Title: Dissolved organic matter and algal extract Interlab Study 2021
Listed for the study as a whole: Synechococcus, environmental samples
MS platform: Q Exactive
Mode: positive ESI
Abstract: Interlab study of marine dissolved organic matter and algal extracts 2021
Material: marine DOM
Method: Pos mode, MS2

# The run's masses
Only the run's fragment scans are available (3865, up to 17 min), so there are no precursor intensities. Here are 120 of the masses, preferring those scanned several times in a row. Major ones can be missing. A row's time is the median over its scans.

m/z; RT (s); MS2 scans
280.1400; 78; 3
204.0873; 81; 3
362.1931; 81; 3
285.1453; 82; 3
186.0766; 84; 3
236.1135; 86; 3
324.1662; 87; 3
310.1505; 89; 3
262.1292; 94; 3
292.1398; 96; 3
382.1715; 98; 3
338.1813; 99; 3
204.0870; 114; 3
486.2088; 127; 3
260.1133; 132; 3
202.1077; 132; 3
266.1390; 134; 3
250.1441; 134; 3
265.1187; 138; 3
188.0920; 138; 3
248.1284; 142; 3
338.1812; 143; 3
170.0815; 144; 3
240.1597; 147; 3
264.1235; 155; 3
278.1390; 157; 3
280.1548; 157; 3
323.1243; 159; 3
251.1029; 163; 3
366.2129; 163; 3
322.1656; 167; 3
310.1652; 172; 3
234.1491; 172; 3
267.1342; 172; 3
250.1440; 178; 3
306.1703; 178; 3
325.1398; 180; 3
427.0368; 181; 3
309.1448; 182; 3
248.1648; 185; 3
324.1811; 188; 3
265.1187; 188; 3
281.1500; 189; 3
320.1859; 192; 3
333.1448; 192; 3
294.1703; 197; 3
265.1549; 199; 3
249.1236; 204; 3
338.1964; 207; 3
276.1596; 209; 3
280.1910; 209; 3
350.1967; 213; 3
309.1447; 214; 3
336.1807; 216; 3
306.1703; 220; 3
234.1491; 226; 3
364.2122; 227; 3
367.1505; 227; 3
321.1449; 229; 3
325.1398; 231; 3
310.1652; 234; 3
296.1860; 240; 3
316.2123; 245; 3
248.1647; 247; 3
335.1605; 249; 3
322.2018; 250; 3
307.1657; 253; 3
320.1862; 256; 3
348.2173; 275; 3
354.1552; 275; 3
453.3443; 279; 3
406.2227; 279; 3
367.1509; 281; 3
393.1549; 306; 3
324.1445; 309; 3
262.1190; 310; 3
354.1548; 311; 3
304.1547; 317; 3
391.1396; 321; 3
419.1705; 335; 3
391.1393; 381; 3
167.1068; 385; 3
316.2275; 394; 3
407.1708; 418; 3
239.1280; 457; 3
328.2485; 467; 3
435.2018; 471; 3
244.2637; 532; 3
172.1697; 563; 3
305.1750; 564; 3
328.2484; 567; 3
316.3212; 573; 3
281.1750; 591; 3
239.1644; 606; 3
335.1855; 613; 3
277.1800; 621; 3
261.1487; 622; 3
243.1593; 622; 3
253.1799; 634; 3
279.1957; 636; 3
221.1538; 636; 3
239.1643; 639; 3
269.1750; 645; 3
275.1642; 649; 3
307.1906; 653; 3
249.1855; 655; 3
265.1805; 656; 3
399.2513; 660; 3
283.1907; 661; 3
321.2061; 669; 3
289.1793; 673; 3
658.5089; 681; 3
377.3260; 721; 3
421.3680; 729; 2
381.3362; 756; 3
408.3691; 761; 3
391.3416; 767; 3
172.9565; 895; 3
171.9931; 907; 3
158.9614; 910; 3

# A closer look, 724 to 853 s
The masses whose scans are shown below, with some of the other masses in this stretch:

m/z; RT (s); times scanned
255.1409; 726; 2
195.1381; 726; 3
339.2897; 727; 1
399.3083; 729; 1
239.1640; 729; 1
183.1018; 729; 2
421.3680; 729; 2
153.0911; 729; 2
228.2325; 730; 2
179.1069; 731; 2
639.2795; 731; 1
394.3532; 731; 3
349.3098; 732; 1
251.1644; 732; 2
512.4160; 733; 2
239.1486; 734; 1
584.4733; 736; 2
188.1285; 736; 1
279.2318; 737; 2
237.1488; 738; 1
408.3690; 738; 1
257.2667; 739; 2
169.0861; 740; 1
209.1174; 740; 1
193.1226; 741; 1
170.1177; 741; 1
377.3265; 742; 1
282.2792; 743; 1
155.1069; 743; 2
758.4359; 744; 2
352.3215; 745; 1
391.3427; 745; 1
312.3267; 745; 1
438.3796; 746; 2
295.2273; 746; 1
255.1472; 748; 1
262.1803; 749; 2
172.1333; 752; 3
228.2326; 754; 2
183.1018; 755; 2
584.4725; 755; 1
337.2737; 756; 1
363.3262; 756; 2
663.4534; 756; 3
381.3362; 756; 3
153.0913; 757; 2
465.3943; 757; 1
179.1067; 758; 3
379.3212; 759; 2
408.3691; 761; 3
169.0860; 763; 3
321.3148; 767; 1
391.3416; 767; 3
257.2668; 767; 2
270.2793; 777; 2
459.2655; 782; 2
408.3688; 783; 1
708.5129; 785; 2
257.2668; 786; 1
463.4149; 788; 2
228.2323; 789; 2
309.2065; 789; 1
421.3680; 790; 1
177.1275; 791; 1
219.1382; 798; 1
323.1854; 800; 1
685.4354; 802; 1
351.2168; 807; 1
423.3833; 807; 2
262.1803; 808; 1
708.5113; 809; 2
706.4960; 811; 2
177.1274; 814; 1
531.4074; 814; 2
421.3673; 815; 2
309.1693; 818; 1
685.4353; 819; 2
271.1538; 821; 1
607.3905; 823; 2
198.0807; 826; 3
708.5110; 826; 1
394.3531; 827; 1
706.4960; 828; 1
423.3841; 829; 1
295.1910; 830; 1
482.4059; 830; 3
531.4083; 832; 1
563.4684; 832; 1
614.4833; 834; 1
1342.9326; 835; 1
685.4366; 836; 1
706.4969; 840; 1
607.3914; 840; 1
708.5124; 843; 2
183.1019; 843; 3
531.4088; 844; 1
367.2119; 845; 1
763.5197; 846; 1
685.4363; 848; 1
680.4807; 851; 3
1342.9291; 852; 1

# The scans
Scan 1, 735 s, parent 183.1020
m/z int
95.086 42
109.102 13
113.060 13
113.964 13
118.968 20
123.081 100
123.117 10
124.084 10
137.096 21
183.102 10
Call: Ion C10H15O3+, likely [M+H]+ of C10H14O3; structure open.
Peak assignments:
  95.086: C7H11+
  109.102: C8H13+
  113.060: C6H9O2+
  137.096: C9H13O+
  183.102: C10H15O3+ (precursor)

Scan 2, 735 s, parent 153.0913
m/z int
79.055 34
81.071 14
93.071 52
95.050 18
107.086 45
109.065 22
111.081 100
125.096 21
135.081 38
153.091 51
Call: Composition C9H13O2+; not identified further.
Peak assignments:
  79.055: C6H7+
  81.071: C6H9+
  93.071: C7H9+
  95.050: C6H7O+
  107.086: C8H11+
  109.065: C7H9O+
  111.081: C7H11O+
  125.096: C8H13O+
  135.081: C9H11O+
  153.091: C9H13O2+ (precursor)

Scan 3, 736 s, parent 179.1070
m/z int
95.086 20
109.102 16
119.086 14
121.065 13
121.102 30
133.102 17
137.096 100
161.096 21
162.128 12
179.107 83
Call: Composition C11H15O2+; not identified further. Likely class: Organooxygen compounds.
Peak assignments:
  95.086: C7H11+
  109.102: C8H13+
  119.086: C9H11+
  121.065: C8H9O+
  137.096: C9H13O+
  161.096: C11H13O+
  179.107: C11H15O2+ (precursor)

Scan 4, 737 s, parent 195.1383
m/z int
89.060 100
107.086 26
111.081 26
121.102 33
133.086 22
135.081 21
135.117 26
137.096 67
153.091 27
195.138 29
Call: Composition C12H19O2+; not identified further.
Peak assignments:
  107.086: C8H11+
  111.081: C7H11O+
  135.081: C9H11O+
  135.117: C10H15+
  137.096: C9H13O+
  153.091: C9H13O2+
  195.138: C12H19O2+ (precursor)

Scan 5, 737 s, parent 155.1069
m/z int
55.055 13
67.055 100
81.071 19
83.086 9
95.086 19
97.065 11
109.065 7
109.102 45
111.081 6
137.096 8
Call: Ion C9H15O2+, likely [M+H]+ of C9H14O2; structure open.
Peak assignments:
  55.055: C4H7+
  67.055: C5H7+
  81.071: C6H9+
  83.086: C6H11+
  95.086: C7H11+
  97.065: C6H9O+
  109.065: C7H9O+
  109.102: C8H13+
  111.081: C7H11O+
  137.096: C9H13O+

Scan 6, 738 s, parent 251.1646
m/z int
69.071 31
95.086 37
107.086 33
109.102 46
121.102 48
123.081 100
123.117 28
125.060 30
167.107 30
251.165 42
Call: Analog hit: Nootkatone | C=C(C)C1CCC2=CC(=O)CC(C)C2(C)C1 | [M+H]+ | delta +31.9898 | +O2. Formula C15H22O3, [M+H]+. The formula is firmer than the structure.
Peak assignments:
  69.071: C5H9+
  95.086: C7H11+
  107.086: C8H11+
  109.102: C8H13+
  123.117: C9H15+
  125.060: C7H9O2+
  167.107: C10H15O2+
  251.165: C15H23O3+ (precursor)

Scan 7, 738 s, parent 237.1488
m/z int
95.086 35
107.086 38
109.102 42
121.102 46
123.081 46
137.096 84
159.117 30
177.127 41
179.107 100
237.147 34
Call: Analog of Walleminone (C=C1CC(O)C(O)C(C)C(=O)CC2C1CC2(C)C); mass difference -16.0313, -CH4. That gives C14H20O3 ([M+H]+). The scaffold is a hypothesis.
Peak assignments:
  95.086: C7H11+
  107.086: C8H11+
  109.102: C8H13+
  137.096: C9H13O+
  159.117: C12H15+
  179.107: C11H15O2+
  237.147: C14H21O3+ (precursor)

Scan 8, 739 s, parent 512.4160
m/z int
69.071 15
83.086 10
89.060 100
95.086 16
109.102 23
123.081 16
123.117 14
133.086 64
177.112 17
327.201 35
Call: Ion C26H58NO8+, likely [M+NH4]+ of C26H54O8; structure open. Likely class: Organooxygen compounds.
Candidates for C26H54O8 [M+NH4]+, with the chance of each:
  Dodecylheptaglycol, CCCCCCCCCCCCOCCOCCOCCOCCOCCOCCOCCO 46%
  CCCCCCCC(CCCC)OCCOCCOCCOCCOCCOCCOCCO 4%
  other 50%
Peak assignments:
  69.071: C5H9+
  83.086: C6H11+
  89.060: C4H9O2+
  95.086: C7H11+
  109.102: C8H13+
  123.117: C9H15+
  177.112: C8H17O4+
  327.201: C14H31O8+

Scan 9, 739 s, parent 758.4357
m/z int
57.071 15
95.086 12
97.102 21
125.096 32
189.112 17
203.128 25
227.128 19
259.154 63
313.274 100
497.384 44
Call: Ion C35H68NO14S+, likely [M+NH4]+ of C35H64O14S; structure open.
Peak assignments:
  57.071: C4H9+
  95.086: C7H11+
  97.102: C7H13+
  125.096: C8H13O+
  189.112: C9H17O4+
  203.128: C10H19O4+
  227.128: C12H19O4+
  259.154: C13H23O5+
  313.274: C19H37O3+

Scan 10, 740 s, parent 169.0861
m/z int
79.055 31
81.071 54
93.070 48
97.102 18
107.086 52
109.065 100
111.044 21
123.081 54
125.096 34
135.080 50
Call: Composition C9H13O3+; not identified further.
Peak assignments:
  79.055: C6H7+
  81.071: C6H9+
  93.070: C7H9+
  97.102: C7H13+
  107.086: C8H11+
  109.065: C7H9O+
  111.044: C6H7O2+
  125.096: C8H13O+

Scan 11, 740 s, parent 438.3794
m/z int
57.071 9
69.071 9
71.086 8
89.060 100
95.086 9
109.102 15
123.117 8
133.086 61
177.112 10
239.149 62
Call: Ion C23H52NO6+, likely [M+NH4]+ of C23H48O6; structure open. Likely class: Organooxygen compounds.
Peak assignments:
  57.071: C4H9+
  69.071: C5H9+
  71.086: C5H11+
  95.086: C7H11+
  109.102: C8H13+
  123.117: C9H15+
  239.149: C10H23O6+

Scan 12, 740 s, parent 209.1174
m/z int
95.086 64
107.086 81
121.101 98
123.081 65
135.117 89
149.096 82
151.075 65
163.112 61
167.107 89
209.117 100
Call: Composition C12H17O3+; not identified further.
Peak assignments:
  95.086: C7H11+
  107.086: C8H11+
  135.117: C10H15+
  149.096: C10H13O+
  151.075: C9H11O2+
  163.112: C11H15O+
  167.107: C10H15O2+
  209.117: C12H17O3+ (precursor)

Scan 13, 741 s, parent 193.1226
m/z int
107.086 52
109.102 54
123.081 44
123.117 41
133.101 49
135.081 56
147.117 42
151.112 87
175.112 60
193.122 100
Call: Composition C12H17O2+; not identified further.
Peak assignments:
  107.086: C8H11+
  109.102: C8H13+
  123.117: C9H15+
  135.081: C9H11O+
  147.117: C11H15+
  151.112: C10H15O+
  175.112: C12H15O+
  193.122: C12H17O2+ (precursor)

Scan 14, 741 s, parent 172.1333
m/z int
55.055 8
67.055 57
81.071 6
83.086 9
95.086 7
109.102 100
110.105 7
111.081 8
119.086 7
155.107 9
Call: Composition C9H18NO2+; not identified further.
Peak assignments:
  55.055: C4H7+
  67.055: C5H7+
  81.071: C6H9+
  83.086: C6H11+
  95.086: C7H11+
  109.102: C8H13+
  111.081: C7H11O+
  119.086: C9H11+
  155.107: C9H15O2+

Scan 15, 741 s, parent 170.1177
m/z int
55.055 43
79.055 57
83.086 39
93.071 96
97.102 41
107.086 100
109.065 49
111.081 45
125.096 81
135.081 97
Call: Composition C9H16NO2+; not identified further.
Peak assignments:
  55.055: C4H7+
  79.055: C6H7+
  83.086: C6H11+
  93.071: C7H9+
  97.102: C7H13+
  107.086: C8H11+
  109.065: C7H9O+
  111.081: C7H11O+
  125.096: C8H13O+
  135.081: C9H11O+

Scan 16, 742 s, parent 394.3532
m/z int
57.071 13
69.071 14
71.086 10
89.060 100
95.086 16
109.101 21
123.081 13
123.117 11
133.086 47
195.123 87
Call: Ion C21H48NO5+, likely [M+NH4]+ of C21H44O5; structure open.
Candidates for C21H44O5 [M+NH4]+, with the chance of each:
  2-[2-[2-(2-tridecoxyethoxy)ethoxy]ethoxy]ethanol, CCCCCCCCCCCCCOCCOCCOCCOCCO 13%
  2-[2-[2-(2-tridecan-7-yloxyethoxy)ethoxy]ethoxy]ethanol, CCCCCCC(CCCCCC)OCCOCCOCCOCCO 6%
  CCCCCCCCCCCC(C)OCCOCCOCCOCCO (in silico) 4%
  other 77%
Peak assignments:
  57.071: C4H9+
  69.071: C5H9+
  71.086: C5H11+
  95.086: C7H11+
  109.101: C8H13+
  123.117: C9H15+
  195.123: C8H19O5+

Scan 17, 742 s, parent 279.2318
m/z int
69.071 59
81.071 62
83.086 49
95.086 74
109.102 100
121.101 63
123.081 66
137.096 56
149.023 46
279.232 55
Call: Composition C18H31O2+; not identified further. May be an in-source fragment.
Peak assignments:
  69.071: C5H9+
  81.071: C6H9+
  83.086: C6H11+
  95.086: C7H11+
  109.102: C8H13+
  137.096: C9H13O+
  279.232: C18H31O2+ (precursor)

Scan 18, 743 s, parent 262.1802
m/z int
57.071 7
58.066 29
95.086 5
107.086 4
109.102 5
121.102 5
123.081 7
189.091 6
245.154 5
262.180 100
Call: Composition C16H24NO2+; not identified further.
Peak assignments:
  57.071: C4H9+
  58.066: C3H8N+
  95.086: C7H11+
  107.086: C8H11+
  109.102: C8H13+
  189.091: C12H13O2+
  245.154: C16H21O2+
  262.180: C16H24NO2+ (precursor)

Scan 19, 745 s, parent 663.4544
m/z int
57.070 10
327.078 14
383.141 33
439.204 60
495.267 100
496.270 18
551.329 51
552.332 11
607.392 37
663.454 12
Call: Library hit: Tris(2,4-di-tert-butylphenyl)phosphate; C42H63O4P; [M+H]+; CC(C)(C)c1ccc(OP(=O)(Oc2ccc(C(C)(C)C)cc2C(C)(C)C)Oc2ccc(C(C)(C)C)cc2C(C)(C)C)c(C(C)(C)C)c1.
Peak assignments:
  327.078: C18H16O4P+
  383.141: C22H24O4P+
  439.204: C26H32O4P+
  495.267: C30H40O4P+
  551.329: C34H48O4P+
  607.392: C38H56O4P+
  663.454: C42H64O4P+ (precursor)

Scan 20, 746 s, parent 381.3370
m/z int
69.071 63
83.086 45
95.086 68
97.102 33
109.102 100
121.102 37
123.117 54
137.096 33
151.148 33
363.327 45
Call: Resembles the [M+H]+ spectrum of FA 22:1 (m/z 339.3258); the precursor differs by +C2H2O. Likely C24H44O3, observed as [M+H]+. The scaffold is a hypothesis.
Peak assignments:
  69.071: C5H9+
  83.086: C6H11+
  95.086: C7H11+
  97.102: C7H13+
  109.102: C8H13+
  123.117: C9H15+
  137.096: C9H13O+
  151.148: C11H19+
  363.327: C24H43O2+

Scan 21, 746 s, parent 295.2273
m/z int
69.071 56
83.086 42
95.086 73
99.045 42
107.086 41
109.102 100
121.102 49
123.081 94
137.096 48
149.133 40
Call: Composition C18H31O3+; not identified further.
Peak assignments:
  69.071: C5H9+
  83.086: C6H11+
  95.086: C7H11+
  99.045: C5H7O2+
  107.086: C8H11+
  109.102: C8H13+
  137.096: C9H13O+
  149.133: C11H17+

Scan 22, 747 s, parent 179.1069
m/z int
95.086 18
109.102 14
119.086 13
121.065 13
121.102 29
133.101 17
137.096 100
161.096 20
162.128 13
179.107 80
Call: Composition C11H15O2+; not identified further. Likely class: Organooxygen compounds.
Peak assignments:
  95.086: C7H11+
  109.102: C8H13+
  119.086: C9H11+
  121.065: C8H9O+
  137.096: C9H13O+
  161.096: C11H13O+
  179.107: C11H15O2+ (precursor)

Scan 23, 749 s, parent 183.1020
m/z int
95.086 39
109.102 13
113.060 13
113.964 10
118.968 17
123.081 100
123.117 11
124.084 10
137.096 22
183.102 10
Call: Ion C10H15O3+, likely [M+H]+ of C10H14O3; structure open.
Peak assignments:
  95.086: C7H11+
  109.102: C8H13+
  113.060: C6H9O2+
  137.096: C9H13O+
  183.102: C10H15O3+ (precursor)

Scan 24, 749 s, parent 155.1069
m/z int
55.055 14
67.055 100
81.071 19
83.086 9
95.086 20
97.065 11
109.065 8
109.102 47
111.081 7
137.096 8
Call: Ion C9H15O2+, likely [M+H]+ of C9H14O2; structure open.
Peak assignments:
  55.055: C4H7+
  67.055: C5H7+
  81.071: C6H9+
  83.086: C6H11+
  95.086: C7H11+
  97.065: C6H9O+
  109.065: C7H9O+
  109.102: C8H13+
  111.081: C7H11O+
  137.096: C9H13O+

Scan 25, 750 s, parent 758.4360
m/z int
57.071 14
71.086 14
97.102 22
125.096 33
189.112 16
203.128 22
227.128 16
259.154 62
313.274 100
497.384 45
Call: Ion C35H68NO14S+, likely [M+NH4]+ of C35H64O14S; structure open.
Peak assignments:
  57.071: C4H9+
  71.086: C5H11+
  97.102: C7H13+
  125.096: C8H13O+
  189.112: C9H17O4+
  203.128: C10H19O4+
  227.128: C12H19O4+
  259.154: C13H23O5+
  313.274: C19H37O3+

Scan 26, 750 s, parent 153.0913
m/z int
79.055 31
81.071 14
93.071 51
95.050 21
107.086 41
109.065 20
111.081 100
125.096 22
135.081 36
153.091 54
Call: Composition C9H13O2+; not identified further.
Peak assignments:
  79.055: C6H7+
  81.071: C6H9+
  93.071: C7H9+
  95.050: C6H7O+
  107.086: C8H11+
  109.065: C7H9O+
  111.081: C7H11O+
  125.096: C8H13O+
  135.081: C9H11O+
  153.091: C9H13O2+ (precursor)

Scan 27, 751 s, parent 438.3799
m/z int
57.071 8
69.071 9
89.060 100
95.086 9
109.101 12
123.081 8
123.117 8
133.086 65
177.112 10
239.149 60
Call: Ion C23H52NO6+, likely [M+NH4]+ of C23H48O6; structure open. Likely class: Organooxygen compounds.
Peak assignments:
  57.071: C4H9+
  69.071: C5H9+
  95.086: C7H11+
  109.101: C8H13+
  123.117: C9H15+
  239.149: C10H23O6+

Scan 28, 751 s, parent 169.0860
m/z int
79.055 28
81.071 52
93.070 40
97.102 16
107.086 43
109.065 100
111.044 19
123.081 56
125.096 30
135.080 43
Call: Composition C9H13O3+; not identified further.
Peak assignments:
  79.055: C6H7+
  81.071: C6H9+
  93.070: C7H9+
  97.102: C7H13+
  107.086: C8H11+
  109.065: C7H9O+
  111.044: C6H7O2+
  125.096: C8H13O+

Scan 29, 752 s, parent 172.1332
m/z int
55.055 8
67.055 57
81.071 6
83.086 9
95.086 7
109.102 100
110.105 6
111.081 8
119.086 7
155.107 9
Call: Composition C9H18NO2+; not identified further.
Peak assignments:
  55.055: C4H7+
  67.055: C5H7+
  81.071: C6H9+
  83.086: C6H11+
  95.086: C7H11+
  109.102: C8H13+
  111.081: C7H11O+
  119.086: C9H11+
  155.107: C9H15O2+

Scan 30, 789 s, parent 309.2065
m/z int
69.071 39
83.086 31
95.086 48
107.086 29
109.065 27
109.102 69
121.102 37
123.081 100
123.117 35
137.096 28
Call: Composition C18H29O4+; not identified further.
Peak assignments:
  69.071: C5H9+
  83.086: C6H11+
  95.086: C7H11+
  107.086: C8H11+
  109.065: C7H9O+
  109.102: C8H13+
  123.117: C9H15+
  137.096: C9H13O+

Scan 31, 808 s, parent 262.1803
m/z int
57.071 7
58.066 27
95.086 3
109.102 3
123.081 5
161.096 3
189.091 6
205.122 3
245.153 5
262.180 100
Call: Ion formula probably C16H24NO2+.
Peak assignments:
  57.071: C4H9+
  58.066: C3H8N+
  95.086: C7H11+
  109.102: C8H13+
  161.096: C11H13O+
  189.091: C12H13O2+
  205.122: C13H17O2+
  245.153: C16H21O2+
  262.180: C16H24NO2+ (precursor)

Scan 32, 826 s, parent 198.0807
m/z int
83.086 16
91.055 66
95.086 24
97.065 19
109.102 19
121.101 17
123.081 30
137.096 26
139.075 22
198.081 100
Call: Ion C7H12N5S+, likely [M+H]+ of C7H11N5S; structure open. Likely class: Triazines. This scan alone may not settle the call.
Candidates for C7H11N5S [M+H]+, with the chance of each:
  2-N-cyclopropyl-6-methylsulfanyl-1,3,5-triazine-2,4-diamine, CSc1nc(N)nc(NC2CC2)n1 10%
  6-methylsulfanyl-2-N-prop-2-enyl-1,3,5-triazine-2,4-diamine, C=CCNc1nc(N)nc(SC)n1 8%
  other 82%
Peak assignments:
  137.096: C7H11N3+•
  198.081: C7H12N5S+ (precursor)

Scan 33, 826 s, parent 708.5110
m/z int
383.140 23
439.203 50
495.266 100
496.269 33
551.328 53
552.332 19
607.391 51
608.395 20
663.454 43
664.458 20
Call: Mass differences fit C2H7N to 663.454. No formula scored well. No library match.

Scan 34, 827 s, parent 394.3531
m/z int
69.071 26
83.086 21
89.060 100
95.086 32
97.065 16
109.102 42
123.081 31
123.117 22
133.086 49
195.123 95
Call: Ion C21H48NO5+, likely [M+NH4]+ of C21H44O5; structure open. Likely class: Organooxygen compounds. This scan alone may not settle the call.
Candidates for C21H44O5 [M+NH4]+, with the chance of each:
  2-[2-[2-(2-tridecoxyethoxy)ethoxy]ethoxy]ethanol, CCCCCCCCCCCCCOCCOCCOCCOCCO 12%
  2-[2-[2-(2-tridecan-7-yloxyethoxy)ethoxy]ethoxy]ethanol, CCCCCCC(CCCCCC)OCCOCCOCCOCCO 6%
  CCCCCCCCCCCC(C)OCCOCCOCCOCCO (in silico) 4%
  other 78%
Peak assignments:
  69.071: C5H9+
  83.086: C6H11+
  95.086: C7H11+
  97.065: C6H9O+
  109.102: C8H13+
  123.117: C9H15+
  195.123: C8H19O5+

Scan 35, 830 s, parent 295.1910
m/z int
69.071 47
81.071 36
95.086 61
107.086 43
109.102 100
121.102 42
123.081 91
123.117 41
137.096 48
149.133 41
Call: Ion C17H27O4+, likely [M+H]+ of C17H26O4; structure open.
Peak assignments:
  69.071: C5H9+
  81.071: C6H9+
  95.086: C7H11+
  107.086: C8H11+
  109.102: C8H13+
  123.117: C9H15+
  137.096: C9H13O+
  149.133: C11H17+

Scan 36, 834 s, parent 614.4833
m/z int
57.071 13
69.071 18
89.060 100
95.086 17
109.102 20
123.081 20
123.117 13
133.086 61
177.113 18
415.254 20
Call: Ion formula probably C31H68NO10+. This scan alone may not settle the call.
Candidates for C31H64O10 [M+NH4]+, with the chance of each:
  CCCCCCCCCCCCCOCCOCCOCCOCCOCCOCCOCCOCCOCCO 18%
  other 82%
Peak assignments:
  57.071: C4H9+
  69.071: C5H9+
  89.060: C4H9O2+
  95.086: C7H11+
  109.102: C8H13+
  123.117: C9H15+
  177.113: C8H17O4+
  415.254: C18H39O10+

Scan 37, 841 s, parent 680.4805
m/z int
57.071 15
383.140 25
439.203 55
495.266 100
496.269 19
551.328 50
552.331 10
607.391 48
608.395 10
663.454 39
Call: [M+NH4]+ of C42H63O4P, probably Tris(2,4-di-tert-butylphenyl)phosphate, CC(C)(C)c1ccc(OP(=O)(Oc2ccc(C(C)(C)C)cc2C(C)(C)C)Oc2ccc(C(C)(C)C)cc2C(C)(C)C)c(C(C)(C)C)c1. Likely class: Organic phosphoric acids and derivatives.
Candidates for C42H63O4P [M+NH4]+, with the chance of each:
  Tris(2,4-di-tert-butylphenyl)phosphate, CC(C)(C)c1ccc(OP(=O)(Oc2ccc(C(C)(C)C)cc2C(C)(C)C)Oc2ccc(C(C)(C)C)cc2C(C)(C)C)c(C(C)(C)C)c1 84%
  other 16%
Peak assignments:
  57.071: C4H9+
  383.140: C22H24O4P+
  439.203: C26H32O4P+
  495.266: C30H40O4P+
  551.328: C34H48O4P+
  607.391: C38H56O4P+
  663.454: C42H64O4P+

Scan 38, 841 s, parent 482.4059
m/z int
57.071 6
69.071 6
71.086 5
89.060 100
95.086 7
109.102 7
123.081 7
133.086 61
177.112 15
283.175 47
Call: Ion C25H56NO7+, likely [M+NH4]+ of C25H52O7; structure open. Likely class: Organooxygen compounds.
Candidates for C25H52O7 [M+NH4]+, with the chance of each:
  CCCCCCCCCCCCCOCCOCCOCCOCCOCCOCCO 28%
  CCCCCCCCCCCC(C)OCCOCCOCCOCCOCCOCCO (in silico) 6%
  other 66%
Peak assignments:
  57.071: C4H9+
  69.071: C5H9+
  71.086: C5H11+
  95.086: C7H11+
  109.102: C8H13+
  283.175: C12H27O7+

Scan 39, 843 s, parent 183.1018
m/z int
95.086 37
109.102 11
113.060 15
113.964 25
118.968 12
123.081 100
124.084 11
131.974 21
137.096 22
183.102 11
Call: Ion C10H15O3+, likely [M+H]+ of C10H14O3; structure open.
Peak assignments:
  95.086: C7H11+
  109.102: C8H13+
  113.060: C6H9O2+
  137.096: C9H13O+
  183.102: C10H15O3+ (precursor)

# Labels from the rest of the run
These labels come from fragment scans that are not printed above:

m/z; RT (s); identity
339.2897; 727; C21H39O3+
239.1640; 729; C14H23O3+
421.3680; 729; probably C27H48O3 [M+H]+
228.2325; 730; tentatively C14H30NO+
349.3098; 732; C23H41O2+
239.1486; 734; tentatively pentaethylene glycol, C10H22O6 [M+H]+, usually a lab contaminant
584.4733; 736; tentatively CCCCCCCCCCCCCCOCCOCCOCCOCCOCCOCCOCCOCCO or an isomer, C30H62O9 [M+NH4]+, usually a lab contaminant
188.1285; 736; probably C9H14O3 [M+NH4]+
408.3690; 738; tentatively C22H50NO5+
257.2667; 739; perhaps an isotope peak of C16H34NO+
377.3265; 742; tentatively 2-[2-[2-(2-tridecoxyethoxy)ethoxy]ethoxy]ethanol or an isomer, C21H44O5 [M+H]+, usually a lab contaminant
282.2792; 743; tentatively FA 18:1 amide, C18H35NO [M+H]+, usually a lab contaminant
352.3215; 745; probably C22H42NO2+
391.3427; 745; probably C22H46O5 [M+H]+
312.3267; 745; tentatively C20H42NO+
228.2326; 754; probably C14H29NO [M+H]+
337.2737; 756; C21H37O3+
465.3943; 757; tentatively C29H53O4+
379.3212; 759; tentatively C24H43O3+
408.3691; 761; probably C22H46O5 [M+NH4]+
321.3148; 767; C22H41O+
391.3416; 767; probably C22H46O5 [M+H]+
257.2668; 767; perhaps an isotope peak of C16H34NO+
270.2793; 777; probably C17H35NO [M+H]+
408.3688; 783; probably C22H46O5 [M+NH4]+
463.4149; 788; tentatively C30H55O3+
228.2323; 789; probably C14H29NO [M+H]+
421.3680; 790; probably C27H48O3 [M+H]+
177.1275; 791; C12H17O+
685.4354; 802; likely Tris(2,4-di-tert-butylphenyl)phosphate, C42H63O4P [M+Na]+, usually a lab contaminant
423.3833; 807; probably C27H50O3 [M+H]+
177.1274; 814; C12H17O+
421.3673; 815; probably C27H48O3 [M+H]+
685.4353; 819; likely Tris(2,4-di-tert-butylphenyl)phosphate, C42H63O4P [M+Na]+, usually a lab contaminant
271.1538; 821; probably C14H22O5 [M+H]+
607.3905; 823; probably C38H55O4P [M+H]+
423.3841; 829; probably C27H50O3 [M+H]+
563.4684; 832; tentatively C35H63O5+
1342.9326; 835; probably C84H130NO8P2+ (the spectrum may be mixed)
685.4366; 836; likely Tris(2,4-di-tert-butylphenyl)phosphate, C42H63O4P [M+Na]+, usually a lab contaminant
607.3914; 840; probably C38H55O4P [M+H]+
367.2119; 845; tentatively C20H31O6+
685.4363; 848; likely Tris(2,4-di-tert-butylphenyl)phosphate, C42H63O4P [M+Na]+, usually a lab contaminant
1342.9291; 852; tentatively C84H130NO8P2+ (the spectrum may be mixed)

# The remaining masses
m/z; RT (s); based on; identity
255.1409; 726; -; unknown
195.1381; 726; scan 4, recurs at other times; C12H19O2+ (perhaps background, or a peak's tail)
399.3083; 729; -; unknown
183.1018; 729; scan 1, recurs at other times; probably C10H14O3 [M+H]+ (perhaps background, or a peak's tail)
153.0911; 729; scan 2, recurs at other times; C9H13O2+ (perhaps background, or a peak's tail)
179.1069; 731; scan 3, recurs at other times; C11H15O2+ (perhaps background, or a peak's tail)
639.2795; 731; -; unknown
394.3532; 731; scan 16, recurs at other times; probably C21H44O5 [M+NH4]+ (perhaps background, or a peak's tail)
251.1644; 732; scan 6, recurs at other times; probably C15H22O3 [M+H]+ (perhaps background, or a peak's tail)
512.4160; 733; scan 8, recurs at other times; probably C26H54O8 [M+NH4]+ (perhaps background, or a peak's tail)
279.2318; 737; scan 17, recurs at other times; C18H31O2+ (perhaps background, or a peak's tail)
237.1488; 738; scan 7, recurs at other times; probably C14H20O3 [M+H]+ (perhaps background, or a peak's tail)
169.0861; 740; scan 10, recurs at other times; C9H13O3+ (perhaps background, or a peak's tail)
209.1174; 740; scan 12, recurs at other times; C12H17O3+ (perhaps background, or a peak's tail)
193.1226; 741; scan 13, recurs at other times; C12H17O2+ (perhaps background, or a peak's tail)
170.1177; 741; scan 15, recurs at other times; C9H16NO2+ (perhaps background, or a peak's tail)
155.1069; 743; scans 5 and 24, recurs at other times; probably C9H14O2 [M+H]+ (perhaps background, or a peak's tail)
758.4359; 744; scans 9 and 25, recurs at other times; probably C35H64O14S [M+NH4]+ (perhaps background, or a peak's tail)
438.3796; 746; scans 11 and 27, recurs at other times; probably C23H48O6 [M+NH4]+ (perhaps background, or a peak's tail)
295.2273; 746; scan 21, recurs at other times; C18H31O3+ (perhaps background, or a peak's tail)
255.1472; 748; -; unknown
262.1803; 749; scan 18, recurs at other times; C16H24NO2+ (perhaps background, or a peak's tail)
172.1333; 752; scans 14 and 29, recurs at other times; C9H18NO2+ (perhaps background, or a peak's tail)
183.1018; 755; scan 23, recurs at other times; probably C10H14O3 [M+H]+ (perhaps background, or a peak's tail)
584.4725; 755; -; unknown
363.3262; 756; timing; probably [M+H-H2O]+ of the molecule that gives 381.3362 (C24H44O3)
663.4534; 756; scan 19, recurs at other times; putatively Tris(2,4-di-tert-butylphenyl)phosphate, C42H63O4P [M+H]+, usually a lab contaminant (perhaps background, or a peak's tail)
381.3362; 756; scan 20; probably C24H44O3 [M+H]+
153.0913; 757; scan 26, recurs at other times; C9H13O2+ (perhaps background, or a peak's tail)
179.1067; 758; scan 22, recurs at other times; C11H15O2+ (perhaps background, or a peak's tail)
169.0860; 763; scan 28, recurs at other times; C9H13O3+ (perhaps background, or a peak's tail)
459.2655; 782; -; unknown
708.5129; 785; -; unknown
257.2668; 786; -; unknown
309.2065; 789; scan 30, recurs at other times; C18H29O4+ (perhaps background, or a peak's tail)
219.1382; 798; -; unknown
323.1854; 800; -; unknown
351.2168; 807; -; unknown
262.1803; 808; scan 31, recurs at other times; tentatively C16H24NO2+ (perhaps background, or a peak's tail)
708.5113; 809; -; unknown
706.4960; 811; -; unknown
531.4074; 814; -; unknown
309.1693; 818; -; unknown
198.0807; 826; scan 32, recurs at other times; probably C7H11N5S [M+H]+ (perhaps background, or a peak's tail)
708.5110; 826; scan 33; unknown
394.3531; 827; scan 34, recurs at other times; probably C21H44O5 [M+NH4]+ (perhaps background, or a peak's tail)
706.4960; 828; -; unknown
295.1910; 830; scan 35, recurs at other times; probably C17H26O4 [M+H]+ (perhaps background, or a peak's tail)
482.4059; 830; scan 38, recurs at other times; probably C25H52O7 [M+NH4]+ (perhaps background, or a peak's tail)
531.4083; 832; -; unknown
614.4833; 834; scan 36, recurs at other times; tentatively C31H68NO10+ (perhaps background, or a peak's tail)
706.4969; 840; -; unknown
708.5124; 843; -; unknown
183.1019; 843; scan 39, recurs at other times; probably C10H14O3 [M+H]+ (perhaps background, or a peak's tail)
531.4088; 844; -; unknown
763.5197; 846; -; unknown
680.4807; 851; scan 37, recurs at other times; likely Tris(2,4-di-tert-butylphenyl)phosphate, C42H63O4P [M+NH4]+, usually a lab contaminant (perhaps background, or a peak's tail)

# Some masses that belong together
- At 756 s, 2 masses probably come from one molecule, C24H44O3: 381.3362 [M+H]+ and 363.3262 [M+H-H2O]+.